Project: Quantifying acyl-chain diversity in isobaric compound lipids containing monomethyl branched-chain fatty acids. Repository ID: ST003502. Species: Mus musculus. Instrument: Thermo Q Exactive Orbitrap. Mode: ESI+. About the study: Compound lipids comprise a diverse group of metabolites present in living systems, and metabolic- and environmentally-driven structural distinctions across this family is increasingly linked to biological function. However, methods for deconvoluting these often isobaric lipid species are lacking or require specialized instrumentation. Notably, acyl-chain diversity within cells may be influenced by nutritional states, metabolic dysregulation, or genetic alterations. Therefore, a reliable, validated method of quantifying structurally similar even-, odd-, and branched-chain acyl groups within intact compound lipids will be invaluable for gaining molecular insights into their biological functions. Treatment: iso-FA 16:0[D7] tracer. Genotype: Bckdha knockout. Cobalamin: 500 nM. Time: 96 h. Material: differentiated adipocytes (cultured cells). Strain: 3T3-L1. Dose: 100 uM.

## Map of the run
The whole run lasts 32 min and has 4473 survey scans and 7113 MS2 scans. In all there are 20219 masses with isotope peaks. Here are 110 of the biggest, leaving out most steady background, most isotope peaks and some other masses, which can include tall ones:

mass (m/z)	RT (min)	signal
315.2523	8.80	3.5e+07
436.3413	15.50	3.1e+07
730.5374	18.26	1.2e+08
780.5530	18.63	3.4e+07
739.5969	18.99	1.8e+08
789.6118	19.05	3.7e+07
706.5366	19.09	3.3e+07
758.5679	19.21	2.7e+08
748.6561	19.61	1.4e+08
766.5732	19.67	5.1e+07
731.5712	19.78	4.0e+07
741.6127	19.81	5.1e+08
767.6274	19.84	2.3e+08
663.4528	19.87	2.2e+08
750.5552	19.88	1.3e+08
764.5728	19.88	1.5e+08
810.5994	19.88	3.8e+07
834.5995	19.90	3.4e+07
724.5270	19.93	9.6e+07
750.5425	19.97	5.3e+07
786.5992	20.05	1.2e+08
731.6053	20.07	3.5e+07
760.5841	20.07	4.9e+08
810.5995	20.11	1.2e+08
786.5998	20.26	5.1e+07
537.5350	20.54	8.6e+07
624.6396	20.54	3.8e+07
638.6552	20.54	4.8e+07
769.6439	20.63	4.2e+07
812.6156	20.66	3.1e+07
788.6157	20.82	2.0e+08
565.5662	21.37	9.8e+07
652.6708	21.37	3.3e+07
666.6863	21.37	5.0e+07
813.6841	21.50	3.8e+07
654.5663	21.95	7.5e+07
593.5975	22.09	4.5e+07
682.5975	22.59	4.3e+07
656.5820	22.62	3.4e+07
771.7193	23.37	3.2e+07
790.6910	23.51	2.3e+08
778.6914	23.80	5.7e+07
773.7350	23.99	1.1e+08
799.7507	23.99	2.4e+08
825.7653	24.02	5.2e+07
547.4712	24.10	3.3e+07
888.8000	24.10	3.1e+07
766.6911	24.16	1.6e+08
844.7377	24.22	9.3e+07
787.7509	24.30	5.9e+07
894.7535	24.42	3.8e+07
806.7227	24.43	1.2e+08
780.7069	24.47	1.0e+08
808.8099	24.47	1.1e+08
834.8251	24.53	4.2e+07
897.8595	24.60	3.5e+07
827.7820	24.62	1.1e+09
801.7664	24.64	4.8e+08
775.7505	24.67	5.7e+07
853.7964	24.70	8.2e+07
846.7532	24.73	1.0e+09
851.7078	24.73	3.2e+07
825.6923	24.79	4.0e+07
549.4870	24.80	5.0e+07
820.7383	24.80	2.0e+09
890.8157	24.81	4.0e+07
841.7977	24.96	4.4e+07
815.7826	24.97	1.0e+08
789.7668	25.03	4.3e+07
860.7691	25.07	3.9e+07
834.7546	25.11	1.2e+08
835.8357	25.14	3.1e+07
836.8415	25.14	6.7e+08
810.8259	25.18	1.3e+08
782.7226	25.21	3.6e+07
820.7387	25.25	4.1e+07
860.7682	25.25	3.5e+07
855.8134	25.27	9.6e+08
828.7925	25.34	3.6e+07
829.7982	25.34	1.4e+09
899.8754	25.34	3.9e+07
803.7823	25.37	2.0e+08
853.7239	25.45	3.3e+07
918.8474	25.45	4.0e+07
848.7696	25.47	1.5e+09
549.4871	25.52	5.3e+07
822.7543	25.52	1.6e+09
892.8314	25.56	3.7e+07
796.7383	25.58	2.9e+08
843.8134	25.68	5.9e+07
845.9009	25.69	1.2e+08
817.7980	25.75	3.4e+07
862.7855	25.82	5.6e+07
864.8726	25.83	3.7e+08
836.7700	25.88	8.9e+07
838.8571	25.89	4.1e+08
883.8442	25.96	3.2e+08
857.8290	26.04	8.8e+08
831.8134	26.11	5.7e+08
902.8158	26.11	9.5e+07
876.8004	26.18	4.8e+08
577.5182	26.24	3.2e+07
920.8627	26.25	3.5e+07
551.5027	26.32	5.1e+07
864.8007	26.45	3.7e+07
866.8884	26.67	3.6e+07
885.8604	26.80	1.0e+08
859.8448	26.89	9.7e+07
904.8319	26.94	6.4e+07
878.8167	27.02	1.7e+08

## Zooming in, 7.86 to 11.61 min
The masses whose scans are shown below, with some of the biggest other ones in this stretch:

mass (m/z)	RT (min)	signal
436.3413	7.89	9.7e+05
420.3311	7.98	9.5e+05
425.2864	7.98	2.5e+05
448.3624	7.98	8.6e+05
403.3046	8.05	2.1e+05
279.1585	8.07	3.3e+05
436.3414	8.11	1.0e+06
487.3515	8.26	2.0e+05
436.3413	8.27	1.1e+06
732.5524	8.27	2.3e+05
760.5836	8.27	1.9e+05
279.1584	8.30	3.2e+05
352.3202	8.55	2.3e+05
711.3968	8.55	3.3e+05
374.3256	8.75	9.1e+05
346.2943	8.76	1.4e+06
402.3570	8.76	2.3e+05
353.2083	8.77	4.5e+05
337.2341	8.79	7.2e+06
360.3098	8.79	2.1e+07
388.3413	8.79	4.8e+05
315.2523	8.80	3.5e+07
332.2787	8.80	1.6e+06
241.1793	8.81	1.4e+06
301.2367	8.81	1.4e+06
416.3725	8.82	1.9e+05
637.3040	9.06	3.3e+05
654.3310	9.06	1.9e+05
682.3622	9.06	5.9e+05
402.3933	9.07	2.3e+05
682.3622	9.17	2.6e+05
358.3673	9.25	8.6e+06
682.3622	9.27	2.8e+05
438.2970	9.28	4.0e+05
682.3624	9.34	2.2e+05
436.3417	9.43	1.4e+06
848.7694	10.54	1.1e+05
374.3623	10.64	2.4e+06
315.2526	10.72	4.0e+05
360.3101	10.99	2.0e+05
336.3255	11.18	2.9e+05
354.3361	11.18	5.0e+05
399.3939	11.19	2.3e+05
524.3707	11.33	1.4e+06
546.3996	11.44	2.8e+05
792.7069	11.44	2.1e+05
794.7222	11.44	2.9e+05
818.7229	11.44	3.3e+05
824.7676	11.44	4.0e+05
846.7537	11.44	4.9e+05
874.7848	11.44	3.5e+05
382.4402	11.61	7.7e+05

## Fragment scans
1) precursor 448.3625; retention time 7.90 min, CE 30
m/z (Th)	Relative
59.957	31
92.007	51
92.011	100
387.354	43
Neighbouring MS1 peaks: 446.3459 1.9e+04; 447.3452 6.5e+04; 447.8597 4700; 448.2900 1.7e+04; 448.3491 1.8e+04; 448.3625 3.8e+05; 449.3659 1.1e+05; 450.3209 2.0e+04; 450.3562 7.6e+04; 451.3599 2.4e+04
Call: Best ion formula, uncertain: C24H50NO6+. A better scan would help confirm this.

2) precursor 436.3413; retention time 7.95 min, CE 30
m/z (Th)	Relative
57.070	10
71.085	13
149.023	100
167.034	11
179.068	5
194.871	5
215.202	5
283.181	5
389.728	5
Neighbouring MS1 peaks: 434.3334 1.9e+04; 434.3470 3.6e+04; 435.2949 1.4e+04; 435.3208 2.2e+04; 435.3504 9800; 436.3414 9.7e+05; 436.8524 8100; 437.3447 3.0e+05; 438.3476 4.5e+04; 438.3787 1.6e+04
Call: Ion C26H46NO4+, likely [M+NH4]+ of C26H42O4; structure open. Estimated probability 0.91.
Possible structures for C26H42O4 [M+NH4]+ (probability): Dinonyl phthalate, CCCCCCCCCOC(=O)c1ccccc1C(=O)OCCCCCCCCC: 0.11; Octyl decyl phthalate, CCCCCCCCCCOC(=O)c1ccccc1C(=O)OCCCCCCCC: 0.05; 1-O-heptyl 2-O-undecyl benzene-1,2-dicarboxylate, CCCCCCCCCCCOC(=O)c1ccccc1C(=O)OCCCCCCC: 0.04; bis(2-ethylheptyl) benzene-1,2-dicarboxylate, CCCCCC(CC)COC(=O)c1ccccc1C(=O)OCC(CC)CCCCC: 0.03; other: 0.77

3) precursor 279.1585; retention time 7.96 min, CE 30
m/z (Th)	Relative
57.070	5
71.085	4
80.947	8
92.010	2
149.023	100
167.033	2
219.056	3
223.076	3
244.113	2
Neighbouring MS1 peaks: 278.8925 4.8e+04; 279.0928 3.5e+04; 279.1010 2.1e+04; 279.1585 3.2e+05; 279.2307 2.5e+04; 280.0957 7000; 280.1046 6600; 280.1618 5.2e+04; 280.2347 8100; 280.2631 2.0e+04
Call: Tentatively MEHP, CCCCC(CC)COC(=O)c1ccccc1C(=O)O (C16H22O4, [M+H]+). Estimated probability 0.65.
Possible structures for C16H22O4 [M+H]+ (probability): MEHP, CCCCC(CC)COC(=O)c1ccccc1C(=O)O: 0.65; Octyl hydrogen phthalate, CCCCCCCCOC(=O)c1ccccc1C(=O)O: 0.04; other: 0.31

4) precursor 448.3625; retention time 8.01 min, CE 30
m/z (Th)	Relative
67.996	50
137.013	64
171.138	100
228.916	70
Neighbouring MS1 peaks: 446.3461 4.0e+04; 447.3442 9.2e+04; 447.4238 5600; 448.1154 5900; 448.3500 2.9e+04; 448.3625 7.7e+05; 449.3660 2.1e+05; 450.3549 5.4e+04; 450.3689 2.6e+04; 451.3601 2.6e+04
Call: Best ion formula, uncertain: C24H50NO6+. Some main peaks are unassigned, so the spectrum may be mixed.

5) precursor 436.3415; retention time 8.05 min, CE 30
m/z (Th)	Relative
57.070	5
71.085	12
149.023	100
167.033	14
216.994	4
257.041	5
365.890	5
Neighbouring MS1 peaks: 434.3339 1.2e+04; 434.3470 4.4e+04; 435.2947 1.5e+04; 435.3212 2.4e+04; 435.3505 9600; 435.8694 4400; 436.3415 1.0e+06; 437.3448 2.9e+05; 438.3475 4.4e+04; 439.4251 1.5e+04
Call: Ion C26H46NO4+, likely [M+NH4]+ of C26H42O4; structure open. Estimated probability 0.93. Class: Benzene and substituted derivatives.
Possible structures for C26H42O4 [M+NH4]+ (probability): Dinonyl phthalate, CCCCCCCCCOC(=O)c1ccccc1C(=O)OCCCCCCCCC: 0.11; Octyl decyl phthalate, CCCCCCCCCCOC(=O)c1ccccc1C(=O)OCCCCCCCC: 0.05; 1-O-heptyl 2-O-undecyl benzene-1,2-dicarboxylate, CCCCCCCCCCCOC(=O)c1ccccc1C(=O)OCCCCCCC: 0.04; bis(2-ethylheptyl) benzene-1,2-dicarboxylate, CCCCCC(CC)COC(=O)c1ccccc1C(=O)OCC(CC)CCCCC: 0.03; other: 0.77

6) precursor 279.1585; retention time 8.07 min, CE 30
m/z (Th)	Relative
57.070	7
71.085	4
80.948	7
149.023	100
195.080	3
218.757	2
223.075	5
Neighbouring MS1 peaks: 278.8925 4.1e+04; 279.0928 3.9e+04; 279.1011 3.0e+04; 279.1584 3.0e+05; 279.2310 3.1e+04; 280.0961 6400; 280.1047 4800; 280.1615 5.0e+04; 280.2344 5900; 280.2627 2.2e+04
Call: Ion C16H23O4+, likely [M+H]+ of C16H22O4; structure open. Estimated probability 0.97. Class: Benzene and substituted derivatives.

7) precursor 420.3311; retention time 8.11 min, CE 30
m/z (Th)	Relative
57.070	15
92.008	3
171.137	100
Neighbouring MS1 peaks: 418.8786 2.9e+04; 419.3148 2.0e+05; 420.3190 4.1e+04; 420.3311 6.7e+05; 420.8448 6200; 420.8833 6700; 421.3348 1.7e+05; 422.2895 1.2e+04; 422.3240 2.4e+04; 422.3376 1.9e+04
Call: [M+NH4]+ of C22H42O6, probably Triethylene glycol bis(2-ethylhexanoate), CCCCC(CC)C(=O)OCCOCCOCCOC(=O)C(CC)CCCC. Estimated probability 0.77.
Possible structures for C22H42O6 [M+NH4]+ (probability): Triethylene glycol bis(2-ethylhexanoate), CCCCC(CC)C(=O)OCCOCCOCCOC(=O)C(CC)CCCC: 0.77; other: 0.23

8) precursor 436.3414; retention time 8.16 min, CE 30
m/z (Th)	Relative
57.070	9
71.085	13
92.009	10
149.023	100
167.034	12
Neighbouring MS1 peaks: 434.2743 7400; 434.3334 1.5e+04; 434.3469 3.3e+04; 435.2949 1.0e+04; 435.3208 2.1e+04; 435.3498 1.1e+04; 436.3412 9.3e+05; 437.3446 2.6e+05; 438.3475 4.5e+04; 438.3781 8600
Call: Ion C26H46NO4+, likely [M+NH4]+ of C26H42O4; structure open. Estimated probability 0.93. Class: Benzene and substituted derivatives.
Possible structures for C26H42O4 [M+NH4]+ (probability): Dinonyl phthalate, CCCCCCCCCOC(=O)c1ccccc1C(=O)OCCCCCCCCC: 0.11; Octyl decyl phthalate, CCCCCCCCCCOC(=O)c1ccccc1C(=O)OCCCCCCCC: 0.05; 1-O-heptyl 2-O-undecyl benzene-1,2-dicarboxylate, CCCCCCCCCCCOC(=O)c1ccccc1C(=O)OCCCCCCC: 0.04; bis(2-ethylheptyl) benzene-1,2-dicarboxylate, CCCCCC(CC)COC(=O)c1ccccc1C(=O)OCC(CC)CCCCC: 0.03; other: 0.77

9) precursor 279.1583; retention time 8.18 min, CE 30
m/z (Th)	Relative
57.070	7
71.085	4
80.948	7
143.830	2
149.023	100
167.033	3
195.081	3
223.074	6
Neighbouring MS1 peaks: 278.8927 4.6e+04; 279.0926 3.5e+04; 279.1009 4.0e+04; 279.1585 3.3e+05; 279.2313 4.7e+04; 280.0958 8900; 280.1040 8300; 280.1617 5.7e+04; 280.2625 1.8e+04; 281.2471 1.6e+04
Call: Ion C16H23O4+, likely [M+H]+ of C16H22O4; structure open. Estimated probability 0.97.

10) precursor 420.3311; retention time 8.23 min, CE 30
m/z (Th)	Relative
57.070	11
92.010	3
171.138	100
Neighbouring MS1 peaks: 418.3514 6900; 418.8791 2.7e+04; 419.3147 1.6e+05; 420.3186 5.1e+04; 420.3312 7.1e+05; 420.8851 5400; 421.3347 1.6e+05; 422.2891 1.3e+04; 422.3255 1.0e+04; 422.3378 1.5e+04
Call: [M+NH4]+ of C22H42O6, probably Triethylene glycol bis(2-ethylhexanoate), CCCCC(CC)C(=O)OCCOCCOCCOC(=O)C(CC)CCCC. Estimated probability 0.77.
Possible structures for C22H42O6 [M+NH4]+ (probability): Triethylene glycol bis(2-ethylhexanoate), CCCCC(CC)C(=O)OCCOCCOCCOC(=O)C(CC)CCCC: 0.77; other: 0.23

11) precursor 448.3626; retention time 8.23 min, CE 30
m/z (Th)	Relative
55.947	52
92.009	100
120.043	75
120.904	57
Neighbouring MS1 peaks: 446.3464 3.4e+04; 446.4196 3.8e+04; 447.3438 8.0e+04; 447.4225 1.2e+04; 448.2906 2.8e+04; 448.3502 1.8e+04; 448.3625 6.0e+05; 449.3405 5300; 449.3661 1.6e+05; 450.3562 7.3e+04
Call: Best ion formula, uncertain: C24H50NO6+. Estimated probability 0.54.

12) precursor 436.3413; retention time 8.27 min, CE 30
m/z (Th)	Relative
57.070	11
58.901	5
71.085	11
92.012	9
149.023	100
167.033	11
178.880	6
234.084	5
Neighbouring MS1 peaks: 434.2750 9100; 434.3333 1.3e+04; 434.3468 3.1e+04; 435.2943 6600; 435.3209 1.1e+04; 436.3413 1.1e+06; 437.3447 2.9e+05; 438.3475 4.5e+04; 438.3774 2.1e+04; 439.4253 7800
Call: Ion C26H46NO4+, likely [M+NH4]+ of C26H42O4; structure open. Estimated probability 0.91.
Possible structures for C26H42O4 [M+NH4]+ (probability): Dinonyl phthalate, CCCCCCCCCOC(=O)c1ccccc1C(=O)OCCCCCCCCC: 0.11; Octyl decyl phthalate, CCCCCCCCCCOC(=O)c1ccccc1C(=O)OCCCCCCCC: 0.05; 1-O-heptyl 2-O-undecyl benzene-1,2-dicarboxylate, CCCCCCCCCCCOC(=O)c1ccccc1C(=O)OCCCCCCC: 0.04; bis(2-ethylheptyl) benzene-1,2-dicarboxylate, CCCCCC(CC)COC(=O)c1ccccc1C(=O)OCC(CC)CCCCC: 0.03; other: 0.77

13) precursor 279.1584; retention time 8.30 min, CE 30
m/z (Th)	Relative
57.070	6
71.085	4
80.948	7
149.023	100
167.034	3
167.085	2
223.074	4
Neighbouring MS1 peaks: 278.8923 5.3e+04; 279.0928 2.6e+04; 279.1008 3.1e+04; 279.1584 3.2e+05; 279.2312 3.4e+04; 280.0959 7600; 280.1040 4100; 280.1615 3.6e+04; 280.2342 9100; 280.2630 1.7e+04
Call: Tentatively MEHP, CCCCC(CC)COC(=O)c1ccccc1C(=O)O (C16H22O4, [M+H]+). Estimated probability 0.65.
Possible structures for C16H22O4 [M+H]+ (probability): MEHP, CCCCC(CC)COC(=O)c1ccccc1C(=O)O: 0.65; Octyl hydrogen phthalate, CCCCCCCCOC(=O)c1ccccc1C(=O)O: 0.04; other: 0.31

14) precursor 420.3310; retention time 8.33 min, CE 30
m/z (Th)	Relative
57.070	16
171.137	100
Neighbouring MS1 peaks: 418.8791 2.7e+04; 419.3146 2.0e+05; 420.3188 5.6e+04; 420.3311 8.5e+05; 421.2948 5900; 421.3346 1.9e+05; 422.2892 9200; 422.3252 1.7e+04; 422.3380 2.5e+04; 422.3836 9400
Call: [M+NH4]+ of C22H42O6, probably Triethylene glycol bis(2-ethylhexanoate), CCCCC(CC)C(=O)OCCOCCOCCOC(=O)C(CC)CCCC. Estimated probability 0.77.
Possible structures for C22H42O6 [M+NH4]+ (probability): Triethylene glycol bis(2-ethylhexanoate), CCCCC(CC)C(=O)OCCOCCOCCOC(=O)C(CC)CCCC: 0.77; other: 0.23

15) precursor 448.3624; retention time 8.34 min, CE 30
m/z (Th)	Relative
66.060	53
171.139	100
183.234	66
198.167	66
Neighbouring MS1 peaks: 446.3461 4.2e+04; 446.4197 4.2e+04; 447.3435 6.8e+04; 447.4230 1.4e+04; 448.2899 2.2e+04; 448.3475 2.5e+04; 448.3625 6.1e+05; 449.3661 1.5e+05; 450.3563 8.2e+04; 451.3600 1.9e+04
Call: Best ion formula, uncertain: C24H50NO6+. Some main peaks are unassigned, so the spectrum may be mixed.

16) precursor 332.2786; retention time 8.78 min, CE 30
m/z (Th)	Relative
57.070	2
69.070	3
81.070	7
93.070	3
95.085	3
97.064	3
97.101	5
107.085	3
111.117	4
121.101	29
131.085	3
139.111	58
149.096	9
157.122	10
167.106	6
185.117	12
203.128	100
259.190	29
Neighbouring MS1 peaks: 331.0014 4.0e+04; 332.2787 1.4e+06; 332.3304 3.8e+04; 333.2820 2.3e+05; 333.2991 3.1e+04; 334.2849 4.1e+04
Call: C18H34O4, seen as [M+NH4]+; assigned to Dibutyl sebacate, CCCCOC(=O)CCCCCCCCC(=O)OCCCC. Estimated probability 0.93.
Possible structures for C18H34O4 [M+NH4]+ (probability): Dibutyl sebacate, CCCCOC(=O)CCCCCCCCC(=O)OCCCC: 0.93; other: 0.07

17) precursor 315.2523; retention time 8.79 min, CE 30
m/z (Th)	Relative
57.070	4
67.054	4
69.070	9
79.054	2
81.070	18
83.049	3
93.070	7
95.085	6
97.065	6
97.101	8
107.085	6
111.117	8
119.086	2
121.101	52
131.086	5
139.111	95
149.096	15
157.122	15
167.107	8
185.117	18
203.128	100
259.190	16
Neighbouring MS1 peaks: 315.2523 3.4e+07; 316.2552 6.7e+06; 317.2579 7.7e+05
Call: Elutes with scan 16, and the two masses fit one molecule, C18H34O4, as [M+NH4]+ there and [M+H]+ here. Putatively Dibutyl sebacate (C18H34O4, [M+H]+): CCCCOC(=O)CCCCCCCCC(=O)OCCCC

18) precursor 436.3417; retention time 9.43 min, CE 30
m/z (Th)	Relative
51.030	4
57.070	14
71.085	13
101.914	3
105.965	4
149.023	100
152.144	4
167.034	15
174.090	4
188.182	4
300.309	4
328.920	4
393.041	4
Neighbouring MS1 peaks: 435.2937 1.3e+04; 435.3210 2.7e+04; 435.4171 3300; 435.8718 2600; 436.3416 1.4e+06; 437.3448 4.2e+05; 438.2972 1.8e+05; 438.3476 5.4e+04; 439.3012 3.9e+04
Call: Ion C26H46NO4+, likely [M+NH4]+ of C26H42O4; structure open. Estimated probability 0.91.
Possible structures for C26H42O4 [M+NH4]+ (probability): Dinonyl phthalate, CCCCCCCCCOC(=O)c1ccccc1C(=O)OCCCCCCCCC: 0.11; Octyl decyl phthalate, CCCCCCCCCCOC(=O)c1ccccc1C(=O)OCCCCCCCC: 0.05; 1-O-heptyl 2-O-undecyl benzene-1,2-dicarboxylate, CCCCCCCCCCCOC(=O)c1ccccc1C(=O)OCCCCCCC: 0.04; bis(2-ethylheptyl) benzene-1,2-dicarboxylate, CCCCCC(CC)COC(=O)c1ccccc1C(=O)OCC(CC)CCCCC: 0.03; other: 0.77

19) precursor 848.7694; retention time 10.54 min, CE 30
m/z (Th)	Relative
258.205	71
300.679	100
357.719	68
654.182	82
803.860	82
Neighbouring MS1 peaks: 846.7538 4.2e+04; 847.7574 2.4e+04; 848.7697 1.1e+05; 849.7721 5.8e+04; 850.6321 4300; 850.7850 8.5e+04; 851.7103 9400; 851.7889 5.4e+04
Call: Best ion formula, uncertain: C53H102NO6+. Some main peaks are unassigned, so the spectrum may be mixed.

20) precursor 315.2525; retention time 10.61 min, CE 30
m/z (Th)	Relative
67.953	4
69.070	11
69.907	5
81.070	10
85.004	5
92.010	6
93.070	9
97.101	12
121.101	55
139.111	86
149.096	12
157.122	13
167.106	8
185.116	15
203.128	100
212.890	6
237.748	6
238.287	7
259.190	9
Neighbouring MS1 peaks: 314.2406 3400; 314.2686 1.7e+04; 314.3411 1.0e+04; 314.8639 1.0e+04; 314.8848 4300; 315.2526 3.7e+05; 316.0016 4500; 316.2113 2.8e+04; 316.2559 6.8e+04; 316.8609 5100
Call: Neutral formula C18H34O4 ([M+H]+); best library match Dibutyl sebacate, SMILES CCCCOC(=O)CCCCCCCCC(=O)OCCCC.

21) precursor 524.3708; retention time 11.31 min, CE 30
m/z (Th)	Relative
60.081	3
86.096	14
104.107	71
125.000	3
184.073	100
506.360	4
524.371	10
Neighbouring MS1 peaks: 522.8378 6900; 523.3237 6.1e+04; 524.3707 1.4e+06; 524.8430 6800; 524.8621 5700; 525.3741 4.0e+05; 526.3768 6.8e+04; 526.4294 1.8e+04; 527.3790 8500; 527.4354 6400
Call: Fragments are those of a lysophosphatidylcholine. Mass fits LPC 18:0, C26H54NO7P, as [M+H]+.

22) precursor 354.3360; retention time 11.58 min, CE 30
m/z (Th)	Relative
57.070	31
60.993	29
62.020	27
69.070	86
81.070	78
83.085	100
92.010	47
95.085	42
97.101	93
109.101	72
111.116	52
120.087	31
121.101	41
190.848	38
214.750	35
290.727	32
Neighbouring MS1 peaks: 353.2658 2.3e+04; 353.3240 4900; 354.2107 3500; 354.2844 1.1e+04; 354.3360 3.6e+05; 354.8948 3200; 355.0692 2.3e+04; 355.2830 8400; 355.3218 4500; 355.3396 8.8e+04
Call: Ion formula C22H44NO2+; adduct and structure open. Estimated probability 0.99.

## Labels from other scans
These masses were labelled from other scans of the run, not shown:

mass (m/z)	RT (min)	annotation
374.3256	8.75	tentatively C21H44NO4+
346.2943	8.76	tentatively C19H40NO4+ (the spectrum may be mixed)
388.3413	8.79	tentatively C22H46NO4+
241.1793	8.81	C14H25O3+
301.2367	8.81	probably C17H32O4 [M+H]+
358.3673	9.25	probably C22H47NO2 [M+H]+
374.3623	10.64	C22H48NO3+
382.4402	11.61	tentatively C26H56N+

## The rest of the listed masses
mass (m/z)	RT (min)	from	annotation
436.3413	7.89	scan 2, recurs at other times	probably C26H42O4 [M+NH4]+ (perhaps background, or a peak's tail)
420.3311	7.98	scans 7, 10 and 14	likely Triethylene glycol bis(2-ethylhexanoate), C22H42O6 [M+NH4]+, usually a lab contaminant
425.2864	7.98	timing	probably [M+Na]+ of the molecule that gives 420.3311 (likely Triethylene glycol bis(2-ethylhexanoate)), usually a lab contaminant
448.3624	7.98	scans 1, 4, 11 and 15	tentatively C24H50NO6+
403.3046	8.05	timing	probably [M+H]+ of the molecule that gives 420.3311 (likely Triethylene glycol bis(2-ethylhexanoate)), usually a lab contaminant
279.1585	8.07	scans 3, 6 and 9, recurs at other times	tentatively MEHP, C16H22O4 [M+H]+, usually a lab contaminant (perhaps background, or a peak's tail)
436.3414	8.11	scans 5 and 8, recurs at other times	probably C26H42O4 [M+NH4]+ (perhaps background, or a peak's tail)
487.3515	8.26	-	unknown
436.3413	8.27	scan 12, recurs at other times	probably C26H42O4 [M+NH4]+ (perhaps background, or a peak's tail)
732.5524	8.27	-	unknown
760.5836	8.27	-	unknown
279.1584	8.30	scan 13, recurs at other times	tentatively MEHP, C16H22O4 [M+H]+, usually a lab contaminant (perhaps background, or a peak's tail)
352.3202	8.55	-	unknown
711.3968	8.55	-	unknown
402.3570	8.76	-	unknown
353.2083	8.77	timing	probably [M+K]+ of the molecule that gives 315.2523 (putatively Dibutyl sebacate), usually a lab contaminant
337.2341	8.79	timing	probably [M+Na]+ of the molecule that gives 315.2523 (putatively Dibutyl sebacate), usually a lab contaminant
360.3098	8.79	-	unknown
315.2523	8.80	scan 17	putatively Dibutyl sebacate, C18H34O4 [M+H]+, usually a lab contaminant
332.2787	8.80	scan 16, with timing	probably [M+NH4]+ of the molecule that gives 315.2523 (putatively Dibutyl sebacate), usually a lab contaminant
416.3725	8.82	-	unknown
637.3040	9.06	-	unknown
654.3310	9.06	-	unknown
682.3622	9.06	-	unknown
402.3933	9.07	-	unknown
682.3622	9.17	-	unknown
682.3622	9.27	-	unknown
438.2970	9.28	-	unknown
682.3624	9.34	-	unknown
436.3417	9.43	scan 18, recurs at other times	probably C26H42O4 [M+NH4]+ (perhaps background, or a peak's tail)
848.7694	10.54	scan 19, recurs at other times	tentatively C53H102NO6+ (the spectrum may be mixed) (perhaps background, or a peak's tail)
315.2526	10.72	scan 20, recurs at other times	putatively Dibutyl sebacate, C18H34O4 [M+H]+, usually a lab contaminant (perhaps background, or a peak's tail)
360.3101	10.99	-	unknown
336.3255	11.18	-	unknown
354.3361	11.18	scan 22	C22H44NO2+
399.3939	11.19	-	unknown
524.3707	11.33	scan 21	LPC 18:0, C26H54NO7P [M+H]+
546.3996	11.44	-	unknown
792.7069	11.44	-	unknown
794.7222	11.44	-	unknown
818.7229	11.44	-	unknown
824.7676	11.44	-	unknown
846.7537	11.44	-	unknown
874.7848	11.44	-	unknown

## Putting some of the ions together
- At 7.98 min, 3 masses probably come from one molecule, likely Triethylene glycol bis(2-ethylhexanoate) (C22H42O6), usually a lab contaminant: 420.3311 [M+NH4]+, 403.3046 [M+H]+ and 425.2864 [M+Na]+.
- At 8.80 min, 4 masses probably come from one molecule, putatively Dibutyl sebacate (C18H34O4), usually a lab contaminant: 315.2523 [M+H]+, 337.2341 [M+Na]+, 332.2787 [M+NH4]+ and 353.2083 [M+K]+.